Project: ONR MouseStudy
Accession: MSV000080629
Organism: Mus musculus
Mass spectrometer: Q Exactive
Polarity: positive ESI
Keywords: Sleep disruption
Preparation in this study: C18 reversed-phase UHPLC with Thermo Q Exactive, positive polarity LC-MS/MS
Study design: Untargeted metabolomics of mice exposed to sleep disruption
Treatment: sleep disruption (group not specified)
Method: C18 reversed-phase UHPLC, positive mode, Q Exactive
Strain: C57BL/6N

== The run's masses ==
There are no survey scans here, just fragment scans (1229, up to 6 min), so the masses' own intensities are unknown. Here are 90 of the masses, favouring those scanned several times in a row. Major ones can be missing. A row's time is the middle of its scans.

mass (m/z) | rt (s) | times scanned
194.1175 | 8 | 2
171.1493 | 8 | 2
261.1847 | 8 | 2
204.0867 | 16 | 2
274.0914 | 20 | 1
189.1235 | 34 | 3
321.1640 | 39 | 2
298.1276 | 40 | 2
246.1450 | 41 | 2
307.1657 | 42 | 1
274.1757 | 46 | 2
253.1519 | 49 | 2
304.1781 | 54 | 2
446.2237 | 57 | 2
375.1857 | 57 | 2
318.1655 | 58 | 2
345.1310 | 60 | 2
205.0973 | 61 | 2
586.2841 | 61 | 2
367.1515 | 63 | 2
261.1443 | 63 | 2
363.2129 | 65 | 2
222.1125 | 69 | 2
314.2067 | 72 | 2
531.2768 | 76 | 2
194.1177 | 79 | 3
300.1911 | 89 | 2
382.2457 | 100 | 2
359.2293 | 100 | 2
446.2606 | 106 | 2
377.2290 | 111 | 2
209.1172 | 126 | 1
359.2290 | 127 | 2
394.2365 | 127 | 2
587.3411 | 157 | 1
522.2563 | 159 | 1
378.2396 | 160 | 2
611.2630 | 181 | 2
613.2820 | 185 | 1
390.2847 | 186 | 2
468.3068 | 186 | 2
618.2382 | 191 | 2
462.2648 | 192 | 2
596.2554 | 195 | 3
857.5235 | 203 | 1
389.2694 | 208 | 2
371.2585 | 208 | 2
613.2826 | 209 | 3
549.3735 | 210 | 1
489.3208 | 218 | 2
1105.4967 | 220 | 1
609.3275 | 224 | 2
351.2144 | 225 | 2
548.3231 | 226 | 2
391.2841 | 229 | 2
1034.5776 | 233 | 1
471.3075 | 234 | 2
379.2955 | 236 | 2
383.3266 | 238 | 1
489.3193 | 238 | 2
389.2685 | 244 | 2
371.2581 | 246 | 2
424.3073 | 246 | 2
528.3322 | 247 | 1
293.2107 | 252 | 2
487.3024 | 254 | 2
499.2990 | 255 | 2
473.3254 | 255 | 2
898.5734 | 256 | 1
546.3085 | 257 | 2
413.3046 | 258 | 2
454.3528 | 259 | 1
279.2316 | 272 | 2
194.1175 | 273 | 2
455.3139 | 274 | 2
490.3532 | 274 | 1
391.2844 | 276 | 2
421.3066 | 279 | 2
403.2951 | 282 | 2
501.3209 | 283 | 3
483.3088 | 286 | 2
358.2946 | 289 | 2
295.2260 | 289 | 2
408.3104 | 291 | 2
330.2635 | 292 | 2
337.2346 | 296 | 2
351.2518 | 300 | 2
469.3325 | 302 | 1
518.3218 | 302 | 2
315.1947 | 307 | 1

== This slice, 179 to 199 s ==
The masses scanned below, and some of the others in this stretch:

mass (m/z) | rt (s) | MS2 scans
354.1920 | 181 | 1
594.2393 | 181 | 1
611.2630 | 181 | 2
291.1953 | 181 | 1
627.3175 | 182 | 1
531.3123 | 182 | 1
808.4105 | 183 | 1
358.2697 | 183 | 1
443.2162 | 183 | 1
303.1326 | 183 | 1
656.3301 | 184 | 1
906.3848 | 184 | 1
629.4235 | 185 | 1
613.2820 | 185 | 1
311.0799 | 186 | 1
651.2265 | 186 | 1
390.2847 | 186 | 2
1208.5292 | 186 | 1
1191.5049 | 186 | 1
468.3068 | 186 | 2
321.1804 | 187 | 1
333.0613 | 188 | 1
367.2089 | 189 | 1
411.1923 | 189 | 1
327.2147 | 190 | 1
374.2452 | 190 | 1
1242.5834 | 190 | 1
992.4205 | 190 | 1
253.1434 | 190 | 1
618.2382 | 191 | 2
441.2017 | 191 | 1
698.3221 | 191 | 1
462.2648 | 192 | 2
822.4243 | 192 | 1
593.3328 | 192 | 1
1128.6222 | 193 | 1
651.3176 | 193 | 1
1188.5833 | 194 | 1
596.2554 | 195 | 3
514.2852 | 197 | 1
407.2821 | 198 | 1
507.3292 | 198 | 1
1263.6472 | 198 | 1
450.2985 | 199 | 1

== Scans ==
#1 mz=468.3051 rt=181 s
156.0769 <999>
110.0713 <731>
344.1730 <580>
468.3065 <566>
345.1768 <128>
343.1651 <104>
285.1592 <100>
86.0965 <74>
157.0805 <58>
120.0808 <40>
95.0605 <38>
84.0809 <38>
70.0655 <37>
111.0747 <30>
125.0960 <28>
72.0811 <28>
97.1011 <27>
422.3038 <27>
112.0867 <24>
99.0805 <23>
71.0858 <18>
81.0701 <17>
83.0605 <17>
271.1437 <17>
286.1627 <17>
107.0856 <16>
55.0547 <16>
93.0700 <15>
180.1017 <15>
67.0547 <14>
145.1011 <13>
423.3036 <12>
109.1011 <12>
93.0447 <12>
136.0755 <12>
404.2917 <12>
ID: Ion C24H42N3O6+, likely [M+H]+ of C24H41N3O6; structure open. A better scan would help confirm this. Confidence 0.80.
Fragment ions: 86.0965: C5H12N+ | 110.0713: C5H8N3+ | 120.0808: C8H10N+ | 156.0769: C6H10N3O2+ | 468.3065: precursor

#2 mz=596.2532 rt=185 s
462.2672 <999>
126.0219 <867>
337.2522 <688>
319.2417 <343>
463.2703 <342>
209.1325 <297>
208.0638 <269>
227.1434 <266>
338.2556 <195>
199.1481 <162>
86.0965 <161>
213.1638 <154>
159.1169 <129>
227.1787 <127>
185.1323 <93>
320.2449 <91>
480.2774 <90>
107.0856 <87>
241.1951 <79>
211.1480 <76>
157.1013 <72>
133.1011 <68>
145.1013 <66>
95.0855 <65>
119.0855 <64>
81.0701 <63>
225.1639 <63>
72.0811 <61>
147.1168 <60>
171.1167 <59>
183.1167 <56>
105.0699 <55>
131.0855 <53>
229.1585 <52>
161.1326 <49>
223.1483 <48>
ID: Tentatively 3-Sulfocholyltaurine, CC(CCC(=O)NCCS(=O)(=O)O)C1CCC2C3C(O)CC4CC(OS(=O)(=O)O)CCC4(C)C3CC(O)C12C or a related isomer (C26H45NO10S2, [M+H]+). Confidence 0.52.
Fragment ions: 72.0811: C4H10N+ | 81.0701: C6H9+ | 86.0965: C5H12N+ | 95.0855: C7H11+ | 105.0699: C8H9+ | 107.0856: C8H11+ | 119.0855: C9H11+ | 126.0219: C2H8NO3S+ | 131.0855: C10H11+ | 133.1011: C10H13+ | 145.1013: C11H13+ | 147.1168: C11H15+ | 157.1013: C12H13+ | 159.1169: C12H15+ | 161.1326: C12H17+ | 171.1167: C13H15+ | 183.1167: C14H15+ | 185.1323: C14H17+ | 199.1481: C15H19+ | 208.0638: C7H14NO4S+ | 209.1325: C16H17+ | 211.1480: C16H19+ | 213.1638: C16H21+ | 223.1483: C17H19+ | 225.1639: C17H21+ | 227.1434: C16H19O+ | 227.1787: C17H23+ | 229.1585: C16H21O+ | 241.1951: C18H25+ | 319.2417: C24H31+ | 337.2522: C24H33O+ | 462.2672: C22H40NO9+ (C4H6OS2 lost)
Chance of each structure for C26H45NO10S2 [M+H]+: 3-Sulfocholyltaurine, CC(CCC(=O)NCCS(=O)(=O)O)C1CCC2C3C(O)CC4CC(OS(=O)(=O)O)CCC4(C)C3CC(O)C12C (0.40) | CC(CCC(=O)NCCS(=O)(=O)O)C1CCC2C3C(OS(=O)(=O)O)CC4CC(O)CCC4(C)C3CC(O)C12C (0.13) | CC(CCC(=O)NCCS(=O)(=O)O)C1CCC2C3C(OS(=O)(=O)O)C(O)C4CC(O)CCC4(C)C3CCC12C (0.06) | not listed (0.41)

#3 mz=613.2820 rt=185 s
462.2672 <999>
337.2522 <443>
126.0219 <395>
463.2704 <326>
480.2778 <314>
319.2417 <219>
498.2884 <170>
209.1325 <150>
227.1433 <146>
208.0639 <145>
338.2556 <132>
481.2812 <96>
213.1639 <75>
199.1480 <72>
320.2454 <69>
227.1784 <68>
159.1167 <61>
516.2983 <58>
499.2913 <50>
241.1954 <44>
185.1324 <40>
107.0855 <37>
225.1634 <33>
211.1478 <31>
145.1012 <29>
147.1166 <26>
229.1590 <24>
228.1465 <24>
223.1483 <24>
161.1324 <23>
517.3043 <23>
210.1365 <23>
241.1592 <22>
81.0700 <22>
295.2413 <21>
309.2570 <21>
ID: Tentatively 3-Sulfocholyltaurine, CC(CCC(=O)NCCS(=O)(=O)O)C1CCC2C3C(O)CC4CC(OS(=O)(=O)O)CCC4(C)C3CC(O)C12C or a related isomer (C26H45NO10S2, [M+NH4]+). Confidence 0.52.
Fragment ions: 126.0219: C2H8NO3S+ | 159.1167: C12H15+ | 185.1324: C14H17+ | 199.1480: C15H19+ | 208.0639: C7H14NO4S+ | 213.1639: C16H21+ | 227.1433: C16H19O+ | 227.1784: C17H23+ | 241.1954: C18H25+ | 462.2672: C22H40NO9+ (C4H9NOS2 lost) | 480.2778: C22H42NO10+ (C4H7NS2 lost) | 516.2983: C26H46NO7S+ (H3NO3S lost)
Chance of each structure for C26H45NO10S2 [M+NH4]+: 3-Sulfocholyltaurine, CC(CCC(=O)NCCS(=O)(=O)O)C1CCC2C3C(O)CC4CC(OS(=O)(=O)O)CCC4(C)C3CC(O)C12C (0.28) | CC(CCC(=O)NCCS(=O)(=O)O)C1CCC2C3C(OS(=O)(=O)O)CC4CC(O)CCC4(C)C3CC(O)C12C (0.14) | CC(CCC(=O)NCCS(=O)(=O)O)C1CCC2C3C(O)CC4CC(O)CCC4(C)C3CC(OS(=O)(=O)O)C12C (in silico) (0.03) | not listed (0.55)

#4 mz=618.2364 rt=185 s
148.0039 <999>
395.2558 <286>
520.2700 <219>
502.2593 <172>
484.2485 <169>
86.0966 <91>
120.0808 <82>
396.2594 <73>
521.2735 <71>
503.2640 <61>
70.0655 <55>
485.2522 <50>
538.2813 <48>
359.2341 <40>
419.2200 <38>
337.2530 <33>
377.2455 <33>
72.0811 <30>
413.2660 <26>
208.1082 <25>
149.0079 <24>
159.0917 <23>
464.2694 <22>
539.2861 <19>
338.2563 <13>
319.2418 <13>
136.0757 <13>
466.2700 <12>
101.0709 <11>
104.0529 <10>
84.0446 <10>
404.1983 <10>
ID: Comes out with scan 2, and together they fit one molecule, C26H45NO10S2, as [M+H]+ there and [M+Na]+ here. Tentatively 3-Sulfocholyltaurine, CC(CCC(=O)NCCS(=O)(=O)O)C1CCC2C3C(O)CC4CC(OS(=O)(=O)O)CCC4(C)C3CC(O)C12C or a related isomer (C26H45NO10S2, [M+Na]+). Confidence 0.52. Class: Steroids and steroid derivatives.
Fragment ions: 70.0655: C4H8N+ | 86.0966: C5H12N+ | 120.0808: C8H10N+ | 520.2700: C26H43NNaO6S+ (H2O4S lost) | 538.2813: C26H45NNaO7S+ (SO3 lost)
Chance of each structure for C26H45NO10S2 [M+Na]+: 3-Sulfocholyltaurine, CC(CCC(=O)NCCS(=O)(=O)O)C1CCC2C3C(O)CC4CC(OS(=O)(=O)O)CCC4(C)C3CC(O)C12C (0.14) | CC(CCC(=O)NCCS(=O)(=O)O)C1CCC2C3C(OS(=O)(=O)O)CC4CC(O)CCC4(C)C3CC(O)C12C (0.09) | CC(CCC(=O)NCCS(=O)(=O)O)C1CCC2C3C(OS(=O)(=O)O)C(O)C4CC(O)CCC4(C)C3CCC12C (0.07) | not listed (0.70)

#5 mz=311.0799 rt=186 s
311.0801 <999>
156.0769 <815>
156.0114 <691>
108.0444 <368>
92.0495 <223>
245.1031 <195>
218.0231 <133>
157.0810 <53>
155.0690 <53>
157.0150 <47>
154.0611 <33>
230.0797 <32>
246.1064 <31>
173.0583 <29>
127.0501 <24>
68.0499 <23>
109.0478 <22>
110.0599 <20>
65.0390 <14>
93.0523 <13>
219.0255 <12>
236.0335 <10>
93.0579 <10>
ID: [M+H]+ of Sulfadimethoxine (C12H14N4O4S); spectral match. COc1cc(NS(=O)(=O)c2ccc(N)cc2)nc(OC)n1 The spectrum does not separate it from Sulfadoxine (COc1ncnc(NS(=O)(=O)c2ccc(N)cc2)c1OC).
Fragment ions: 65.0390: C5H5+ | 92.0495: C6H6N+ | 108.0444: C6H6NO+ | 110.0599: C6H8NO+ | 127.0501: C5H7N2O2+ (C7H8N2O2S lost) | 154.0611: C6H8N3O2+ (C6H7NO2S lost) | 156.0114: C6H6NO2S+ (C6H9N3O2 lost) | 156.0769: C6H10N3O2+ (C6H5NO2S lost) | 218.0231: C6H8N3O4S+ (C6H7N lost) | 245.1031: C12H13N4O2+ (H2O2S lost) | 311.0801: precursor

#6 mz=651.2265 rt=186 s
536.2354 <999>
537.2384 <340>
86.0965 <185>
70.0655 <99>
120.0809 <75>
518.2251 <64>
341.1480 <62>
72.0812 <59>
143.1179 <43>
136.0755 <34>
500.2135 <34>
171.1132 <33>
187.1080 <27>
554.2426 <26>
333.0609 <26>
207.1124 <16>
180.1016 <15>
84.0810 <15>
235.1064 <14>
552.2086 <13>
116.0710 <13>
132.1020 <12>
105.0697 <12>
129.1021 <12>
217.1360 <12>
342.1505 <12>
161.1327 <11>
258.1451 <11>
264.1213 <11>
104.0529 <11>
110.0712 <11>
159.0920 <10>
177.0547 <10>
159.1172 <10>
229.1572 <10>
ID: Low-mass fragments fit 120.0809 C8H10N+, 86.0965 C5H12N+, 72.0812 C4H10N+, 70.0655 C4H8N+. Possible markers: 86.0965 (leucine or isoleucine immonium). Candidate ion formulas, none certain: C25H40N4O14P+ 0.10.

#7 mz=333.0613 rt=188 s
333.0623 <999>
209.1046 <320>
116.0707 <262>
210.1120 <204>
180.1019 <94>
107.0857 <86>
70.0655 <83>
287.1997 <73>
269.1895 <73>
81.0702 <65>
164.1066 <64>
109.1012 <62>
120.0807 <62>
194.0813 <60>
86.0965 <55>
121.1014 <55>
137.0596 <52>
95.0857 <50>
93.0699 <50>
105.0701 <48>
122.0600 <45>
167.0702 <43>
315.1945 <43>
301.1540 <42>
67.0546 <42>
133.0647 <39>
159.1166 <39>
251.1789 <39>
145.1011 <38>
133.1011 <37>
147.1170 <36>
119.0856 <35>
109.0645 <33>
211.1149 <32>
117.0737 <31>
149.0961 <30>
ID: Comes out with scan 5, and together they fit one molecule, C12H14N4O4S, as [M+H]+ there and [M+Na]+ here. [M+Na]+ of C12H14N4O4S; best candidate, uncertain: Sulfadimethoxine, COc1cc(NS(=O)(=O)c2ccc(N)cc2)nc(OC)n1. This ion alone may not settle the call. Confidence 0.50.
Fragment ions: 67.0546: C5H7+ | 70.0655: C4H8N+ | 81.0702: C6H9+ | 93.0699: C7H9+ | 95.0857: C7H11+ | 105.0701: C8H9+ | 107.0857: C8H11+ | 109.0645: C7H9O+ | 109.1012: C8H13+ | 116.0707: C5H10NO2+ | 119.0856: C9H11+ | 120.0807: C8H10N+ | 121.1014: C9H13+ | 122.0600: C7H8NO+ | 133.0647: C9H9O+ (C3H5N4NaO3S lost) | 133.1011: C10H13+ (C2HN4NaO4S lost) | 137.0596: C8H9O2+ (C4H5N4NaO2S lost) | 149.0961: C10H13O+ (C2HN4NaO3S lost) | 164.1066: C10H14NO+ (C2N3NaO3S lost) | 167.0702: C9H11O3+ (C3H3N4NaOS lost) | 180.1019: C10H14NO2+ (C2N3NaO2S lost) | 194.0813: C10H12NO3+ (C2H2N3NaOS lost) | 209.1046: C9H13N4O2+ (C3HNaO2S lost) | 210.1120: C9H14N4O2+• | 333.0623: precursor

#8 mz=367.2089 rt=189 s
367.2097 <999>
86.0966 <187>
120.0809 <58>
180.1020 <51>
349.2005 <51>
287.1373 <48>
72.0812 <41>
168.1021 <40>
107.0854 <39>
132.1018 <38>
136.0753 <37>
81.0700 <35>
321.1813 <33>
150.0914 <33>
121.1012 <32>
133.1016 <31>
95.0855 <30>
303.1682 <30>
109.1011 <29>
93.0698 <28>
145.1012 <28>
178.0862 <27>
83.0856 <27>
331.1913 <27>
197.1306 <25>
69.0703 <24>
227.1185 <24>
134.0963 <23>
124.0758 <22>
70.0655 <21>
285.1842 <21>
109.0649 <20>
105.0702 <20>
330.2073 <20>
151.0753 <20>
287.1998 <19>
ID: Low-mass fragments fit 145.1012 C11H13+, 134.0963 C9H12N+, 133.1016 C10H13+, 121.1012 C9H13+, 120.0809 C8H10N+, 109.1011 C8H13+, 107.0854 C8H11+, 105.0702 C8H9+, 95.0855 C7H11+, 93.0698 C7H9+, 86.0966 C5H12N+, 83.0856 C6H11+, 81.0700 C6H9+, 72.0812 C4H10N+, 70.0655 C4H8N+, 69.0703 C5H9+. Possible markers: 120.0809 (phenylalanine immonium), 86.0966 (leucine or isoleucine immonium).

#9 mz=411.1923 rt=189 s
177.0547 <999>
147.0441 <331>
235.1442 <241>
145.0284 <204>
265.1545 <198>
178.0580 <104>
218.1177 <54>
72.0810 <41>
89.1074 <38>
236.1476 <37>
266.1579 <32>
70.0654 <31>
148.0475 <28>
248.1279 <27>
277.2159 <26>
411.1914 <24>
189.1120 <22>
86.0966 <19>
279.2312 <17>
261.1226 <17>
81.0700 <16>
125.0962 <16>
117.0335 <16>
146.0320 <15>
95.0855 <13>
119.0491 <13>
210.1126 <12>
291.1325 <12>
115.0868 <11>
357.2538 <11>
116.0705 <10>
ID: [M+H]+ of C23H26N2O5, probably COc1cc(C=CC(=O)NCCCCNC(=O)C=Cc2ccc(O)cc2)ccc1O. Confidence 0.72.
Fragment ions: 72.0810: C4H10N+ | 145.0284: C9H5O2+ | 147.0441: C9H7O2+ coumaroyl acylium | 177.0547: C10H9O3+ feruloyl acylium | 218.1177: C13H16NO2+ (C10H11NO3 lost) | 235.1442: C13H19N2O2+ (C10H8O3 lost) | 265.1545: C14H21N2O3+ (C9H6O2 lost) | 411.1914: precursor
Chance of each structure for C23H26N2O5 [M+H]+: COc1cc(C=CC(=O)NCCCCNC(=O)C=Cc2ccc(O)cc2)ccc1O (0.72) | Coumaroyl feruloylputrescine, COc1cc(C=CC(=O)N(CCCCN)C(=O)C=Cc2ccc(O)cc2)ccc1O (0.04) | not listed (0.24)

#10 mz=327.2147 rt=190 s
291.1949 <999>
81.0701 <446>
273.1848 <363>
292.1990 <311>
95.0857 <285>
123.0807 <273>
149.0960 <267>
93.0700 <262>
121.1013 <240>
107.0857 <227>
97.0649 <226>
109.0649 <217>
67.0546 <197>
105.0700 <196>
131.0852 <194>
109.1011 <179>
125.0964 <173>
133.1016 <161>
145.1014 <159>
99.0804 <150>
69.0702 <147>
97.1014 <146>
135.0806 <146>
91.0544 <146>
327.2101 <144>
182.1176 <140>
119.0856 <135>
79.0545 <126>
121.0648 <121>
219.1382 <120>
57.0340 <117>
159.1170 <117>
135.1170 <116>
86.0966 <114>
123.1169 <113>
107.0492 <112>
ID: Neutral losses: 2 H2O to 291.1949. Low-mass fragments fit 159.1170 C12H15+, 145.1014 C11H13+, 135.1170 C10H15+, 133.1016 C10H13+, 131.0852 C10H11+, 125.0964 C8H13O+, 123.1169 C9H15+, 123.0807 C8H11O+, 121.1013 C9H13+, 119.0856 C9H11+, 109.1011 C8H13+, 107.0857 C8H11+, 105.0700 C8H9+, 97.1014 C7H13+, 95.0857 C7H11+, 93.0700 C7H9+, 91.0544 C7H7+, 86.0966 C5H12N+, 81.0701 C6H9+, 79.0545 C6H7+, 69.0702 C5H9+, 67.0546 C5H7+, 57.0340 C3H5O+.

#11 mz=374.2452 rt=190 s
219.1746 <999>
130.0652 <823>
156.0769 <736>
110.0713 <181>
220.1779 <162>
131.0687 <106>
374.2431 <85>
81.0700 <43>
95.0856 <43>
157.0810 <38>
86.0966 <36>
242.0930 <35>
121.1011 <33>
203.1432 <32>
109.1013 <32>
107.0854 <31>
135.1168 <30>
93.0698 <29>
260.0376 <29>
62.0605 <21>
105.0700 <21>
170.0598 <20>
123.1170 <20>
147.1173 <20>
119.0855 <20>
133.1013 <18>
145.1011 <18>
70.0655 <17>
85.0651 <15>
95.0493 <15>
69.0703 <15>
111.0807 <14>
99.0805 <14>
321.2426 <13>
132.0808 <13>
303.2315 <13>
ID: Ion C21H32N3O3+, likely [M+H]+ of C21H31N3O3; structure open. Confidence 0.73.
Fragment ions: 81.0700: C6H9+ | 95.0856: C7H11+ | 110.0713: C5H8N3+ | 130.0652: C9H8N+ | 156.0769: C6H10N3O2+ | 219.1746: C15H23O+ (C6H9N3O2 lost) | 374.2431: precursor
Chance of each structure for C21H31N3O3 [M+H]+: CC(C)(C)c1cc(CNC(Cc2cnc[nH]2)C(=O)O)cc(C(C)(C)C)c1O (in silico) (0.12) | CC(C)=CCCC(C)=CCCC(C)=CC(=O)NC(Cc1cnc[nH]1)C(=O)O (in silico) (0.03) | not listed (0.85)

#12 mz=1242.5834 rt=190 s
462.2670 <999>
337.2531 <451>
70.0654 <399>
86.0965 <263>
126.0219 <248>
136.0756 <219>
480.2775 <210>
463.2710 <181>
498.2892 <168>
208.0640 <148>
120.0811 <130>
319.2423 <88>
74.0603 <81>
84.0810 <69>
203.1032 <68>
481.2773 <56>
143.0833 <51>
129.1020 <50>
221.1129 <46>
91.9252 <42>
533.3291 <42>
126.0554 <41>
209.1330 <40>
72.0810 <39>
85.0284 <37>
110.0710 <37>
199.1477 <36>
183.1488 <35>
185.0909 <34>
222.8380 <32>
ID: Low-mass fragments fit 120.0811 C8H10N+, 86.0965 C5H12N+, 84.0810 C5H10N+, 74.0603 C3H8NO+, 70.0654 C4H8N+. Possible markers: 86.0965 (leucine or isoleucine immonium), 70.0654 (proline immonium).

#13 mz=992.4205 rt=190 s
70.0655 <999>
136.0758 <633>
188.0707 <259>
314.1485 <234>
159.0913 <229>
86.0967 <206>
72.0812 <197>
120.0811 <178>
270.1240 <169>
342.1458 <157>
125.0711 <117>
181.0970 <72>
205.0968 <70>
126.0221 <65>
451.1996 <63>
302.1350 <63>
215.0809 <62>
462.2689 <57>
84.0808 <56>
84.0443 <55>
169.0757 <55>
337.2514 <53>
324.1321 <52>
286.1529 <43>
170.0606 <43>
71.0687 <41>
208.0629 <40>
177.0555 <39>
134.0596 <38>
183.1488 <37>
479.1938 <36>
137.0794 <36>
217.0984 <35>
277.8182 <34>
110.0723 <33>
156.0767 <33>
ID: [M+H]+ of C50H57N9O13; probably Legumenin, CC(C)C1NC(=O)C2NC(=O)C(Cc3ccc(O)cc3)NC(=O)C3CCCN3C(=O)C3CC(Oc4ccc(cc4)CC(NC1=O)C(=O)NC(C(C)O)C(=O)NC(C(=O)O)Cc1cn2c2ccccc12)C(=O)N3 or a near isomer. Confidence 0.90.
Fragment ions: 70.0655: C4H8N+ | 72.0812: C4H10N+ | 84.0443: C4H6NO+ | 84.0808: C5H10N+ | 86.0967: C5H12N+ | 120.0811: C8H10N+ | 125.0711: C6H9N2O+ | 136.0758: C8H10NO+ | 159.0913: C10H11N2+ | 169.0757: C11H9N2+ | 170.0606: C11H8NO+ | 181.0970: C9H13N2O2+ | 188.0707: C11H10NO2+ | 205.0968: C11H13N2O2+ | 215.0809: C12H11N2O2+ | 270.1240: C15H16N3O2+ | 286.1529: C12H16N9+
Chance of each structure for C50H57N9O13 [M+H]+: Legumenin, CC(C)C1NC(=O)C2NC(=O)C(Cc3ccc(O)cc3)NC(=O)C3CCCN3C(=O)C3CC(Oc4ccc(cc4)CC(NC1=O)C(=O)NC(C(C)O)C(=O)NC(C(=O)O)Cc1cn2c2ccccc12)C(=O)N3 (0.39) | not listed (0.61)

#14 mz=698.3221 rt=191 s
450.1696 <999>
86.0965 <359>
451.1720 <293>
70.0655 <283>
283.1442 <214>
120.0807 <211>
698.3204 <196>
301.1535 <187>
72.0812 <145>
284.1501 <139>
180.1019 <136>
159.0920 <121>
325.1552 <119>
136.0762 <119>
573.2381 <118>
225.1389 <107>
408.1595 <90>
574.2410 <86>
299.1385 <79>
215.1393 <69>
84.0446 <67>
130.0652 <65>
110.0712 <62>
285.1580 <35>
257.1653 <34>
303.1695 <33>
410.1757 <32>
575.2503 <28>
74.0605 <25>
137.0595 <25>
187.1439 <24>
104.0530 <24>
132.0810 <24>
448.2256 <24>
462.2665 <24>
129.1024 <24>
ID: Ion C35H48N5O8S+, likely [M+H]+ of C35H47N5O8S; structure open. A better scan would help confirm this. Confidence 0.78.
Fragment ions: 70.0655: C4H8N+ | 72.0812: C4H10N+ | 84.0446: C4H6NO+ | 86.0965: C5H12N+ | 110.0712: C5H8N3+ | 120.0807: C8H10N+ | 130.0652: C9H8N+ | 136.0762: C8H10NO+ | 159.0920: C10H11N2+ | 180.1019: C10H14NO2+ | 215.1393: C10H19N2O3+ | 408.1595: C19H26N3O5S+ | 450.1696: C21H28N3O6S+ | 573.2381: C28H37N4O7S+ (C7H11NO lost) | 574.2410: C33H36NO8+ | 698.3204: precursor

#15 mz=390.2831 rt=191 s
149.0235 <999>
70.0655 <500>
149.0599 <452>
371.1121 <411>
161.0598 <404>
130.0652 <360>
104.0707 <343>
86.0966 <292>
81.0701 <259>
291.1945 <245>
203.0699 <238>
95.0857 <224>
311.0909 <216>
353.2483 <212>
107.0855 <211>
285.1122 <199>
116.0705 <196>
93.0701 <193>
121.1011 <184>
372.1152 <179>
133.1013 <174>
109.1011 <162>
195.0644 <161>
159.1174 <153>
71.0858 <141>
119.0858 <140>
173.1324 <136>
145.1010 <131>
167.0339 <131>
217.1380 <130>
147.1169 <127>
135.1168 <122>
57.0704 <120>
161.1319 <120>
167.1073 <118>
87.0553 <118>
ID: Ion formula probably C20H40NO6+. A better scan would help confirm this. Confidence 0.66.
Fragment ions: 57.0704: C4H9+ | 71.0858: C5H11+ | 81.0701: C6H9+ | 93.0701: C7H9+ | 95.0857: C7H11+ | 107.0855: C8H11+ | 109.1011: C8H13+ | 119.0858: C9H11+ | 121.1011: C9H13+ | 133.1013: C10H13+ | 135.1168: C10H15+ | 145.1010: C11H13+ | 147.1169: C11H15+ | 149.0235: C8H5O3+ | 149.0599: C9H9O2+ | 159.1174: C12H15+ | 161.0598: C10H9O2+ | 161.1319: C12H17+ | 167.0339: C8H7O4+ | 167.1073: C10H15O2+ | 173.1324: C13H17+ | 195.0644: C10H11O4+ | 291.1945: C18H27O3+

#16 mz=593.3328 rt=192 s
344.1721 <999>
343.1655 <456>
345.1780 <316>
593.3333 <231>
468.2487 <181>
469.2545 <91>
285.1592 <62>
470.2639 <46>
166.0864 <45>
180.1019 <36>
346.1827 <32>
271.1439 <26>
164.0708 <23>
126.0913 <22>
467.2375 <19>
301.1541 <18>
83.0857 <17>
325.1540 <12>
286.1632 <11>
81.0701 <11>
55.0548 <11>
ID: Ion C33H45N4O6+, likely [M+H]+ of C33H44N4O6; structure open. Confidence 0.73.
Fragment ions: 166.0864: C9H12NO2+ | 285.1592: C17H21N2O2+ | 343.1655: C19H23N2O4+ | 344.1721: C19H24N2O4+• | 468.2487: C26H34N3O5+ (C7H11NO lost) | 470.2639: C26H36N3O5+ (C7H9NO lost) | 593.3333: precursor
Chance of each structure for C33H44N4O6 [M+H]+: CCC1=C(C)C(Cc2[nH]c(C=C3N=C(CC4NC(=O)C(C)C4CC)C(C)=C3CCC(=O)O)c(CCC(=O)O)c2C)NC1=O (in silico) (0.16) | not listed (0.84)

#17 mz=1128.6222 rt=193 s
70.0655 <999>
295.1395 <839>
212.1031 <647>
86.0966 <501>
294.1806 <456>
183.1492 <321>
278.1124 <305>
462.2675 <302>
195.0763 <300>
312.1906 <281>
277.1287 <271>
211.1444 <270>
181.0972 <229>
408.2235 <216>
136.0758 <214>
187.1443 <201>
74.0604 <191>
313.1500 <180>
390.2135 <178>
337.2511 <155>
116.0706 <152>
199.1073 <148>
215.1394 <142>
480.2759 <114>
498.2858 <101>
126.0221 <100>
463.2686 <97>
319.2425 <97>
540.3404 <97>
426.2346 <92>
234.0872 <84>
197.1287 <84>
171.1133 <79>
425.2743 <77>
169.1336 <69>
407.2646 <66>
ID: Low-mass fragments fit 116.0706 C5H10NO2+, 86.0966 C5H12N+, 74.0604 C3H8NO+, 70.0655 C4H8N+. Possible markers: 86.0966 (leucine or isoleucine immonium), 70.0655 (proline immonium).

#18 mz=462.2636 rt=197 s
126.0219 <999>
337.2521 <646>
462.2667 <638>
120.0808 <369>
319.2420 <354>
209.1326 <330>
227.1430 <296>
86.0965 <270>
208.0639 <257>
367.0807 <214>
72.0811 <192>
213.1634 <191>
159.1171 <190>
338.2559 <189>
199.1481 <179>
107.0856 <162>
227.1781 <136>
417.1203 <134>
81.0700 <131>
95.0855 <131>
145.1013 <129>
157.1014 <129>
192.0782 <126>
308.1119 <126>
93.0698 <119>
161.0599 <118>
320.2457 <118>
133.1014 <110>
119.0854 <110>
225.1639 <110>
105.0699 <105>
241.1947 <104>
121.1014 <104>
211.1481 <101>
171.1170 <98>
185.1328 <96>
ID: Low-mass fragments fit 171.1170 C13H15+, 159.1171 C12H15+, 157.1014 C12H13+, 145.1013 C11H13+, 133.1014 C10H13+, 121.1014 C9H13+, 120.0808 C8H10N+, 119.0854 C9H11+, 107.0856 C8H11+, 105.0699 C8H9+, 95.0855 C7H11+, 93.0698 C7H9+, 86.0965 C5H12N+, 81.0700 C6H9+, 72.0811 C4H10N+. Possible markers: 120.0808 (phenylalanine immonium), 86.0965 (leucine or isoleucine immonium).

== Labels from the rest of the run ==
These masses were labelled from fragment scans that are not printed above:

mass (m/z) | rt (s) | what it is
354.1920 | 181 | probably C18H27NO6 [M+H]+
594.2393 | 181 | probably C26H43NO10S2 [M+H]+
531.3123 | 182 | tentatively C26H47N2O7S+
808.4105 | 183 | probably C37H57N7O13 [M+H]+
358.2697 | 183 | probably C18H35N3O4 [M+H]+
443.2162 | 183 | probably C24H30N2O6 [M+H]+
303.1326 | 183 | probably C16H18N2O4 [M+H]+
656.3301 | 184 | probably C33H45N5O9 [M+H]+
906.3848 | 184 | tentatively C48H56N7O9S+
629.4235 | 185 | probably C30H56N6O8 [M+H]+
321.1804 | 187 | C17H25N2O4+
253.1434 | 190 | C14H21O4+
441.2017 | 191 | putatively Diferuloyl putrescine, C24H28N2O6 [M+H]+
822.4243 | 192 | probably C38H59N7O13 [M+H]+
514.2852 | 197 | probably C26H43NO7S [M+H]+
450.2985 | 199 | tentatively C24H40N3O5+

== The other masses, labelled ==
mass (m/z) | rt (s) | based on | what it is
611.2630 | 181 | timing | probably [M+NH4]+ of the molecule that gives 594.2393 (C26H43NO10S2)
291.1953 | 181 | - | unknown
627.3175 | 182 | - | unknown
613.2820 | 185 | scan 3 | tentatively 3-Sulfocholyltaurine or an isomer, C26H45NO10S2 [M+NH4]+
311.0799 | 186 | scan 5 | putatively Sulfadimethoxine or an isomer, C12H14N4O4S [M+H]+, often an added standard
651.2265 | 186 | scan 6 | unknown
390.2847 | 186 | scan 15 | tentatively C20H40NO6+
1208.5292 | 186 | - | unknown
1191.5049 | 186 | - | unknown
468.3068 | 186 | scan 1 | probably C24H41N3O6 [M+H]+
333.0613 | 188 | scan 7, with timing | probably [M+Na]+ of the molecule that gives 311.0799 (putatively Sulfadimethoxine or an isomer), often an added standard
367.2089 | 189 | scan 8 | unknown
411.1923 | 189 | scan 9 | likely COc1cc(C=CC(=O)NCCCCNC(=O)C=Cc2ccc(O)cc2)ccc1O, C23H26N2O5 [M+H]+
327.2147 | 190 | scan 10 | unknown
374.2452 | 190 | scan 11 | probably C21H31N3O3 [M+H]+
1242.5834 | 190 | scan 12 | unknown
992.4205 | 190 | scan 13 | likely Legumenin or an isomer, C50H57N9O13 [M+H]+
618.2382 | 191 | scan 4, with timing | probably [M+Na]+ of the molecule that gives 596.2554 (tentatively 3-Sulfocholyltaurine or an isomer)
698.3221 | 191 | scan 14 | probably C35H47N5O8S [M+H]+
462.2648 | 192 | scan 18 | unknown
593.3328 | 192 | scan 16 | probably C33H44N4O6 [M+H]+
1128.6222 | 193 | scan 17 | unknown
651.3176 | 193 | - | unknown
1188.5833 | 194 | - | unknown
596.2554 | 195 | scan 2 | tentatively 3-Sulfocholyltaurine or an isomer, C26H45NO10S2 [M+H]+
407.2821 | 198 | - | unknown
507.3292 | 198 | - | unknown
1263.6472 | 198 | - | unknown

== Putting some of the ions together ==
- At 181 s, 2 masses probably come from one molecule, C26H43NO10S2: 594.2393 [M+H]+ and 611.2630 [M+NH4]+.
- At 186 s, 2 masses probably come from one molecule, putatively Sulfadimethoxine or an isomer (C12H14N4O4S), often an added standard: 311.0799 [M+H]+ and 333.0613 [M+Na]+.
- At 195 s, 2 masses probably come from one molecule, tentatively 3-Sulfocholyltaurine or an isomer (C26H45NO10S2): 596.2554 [M+H]+ and 618.2382 [M+Na]+.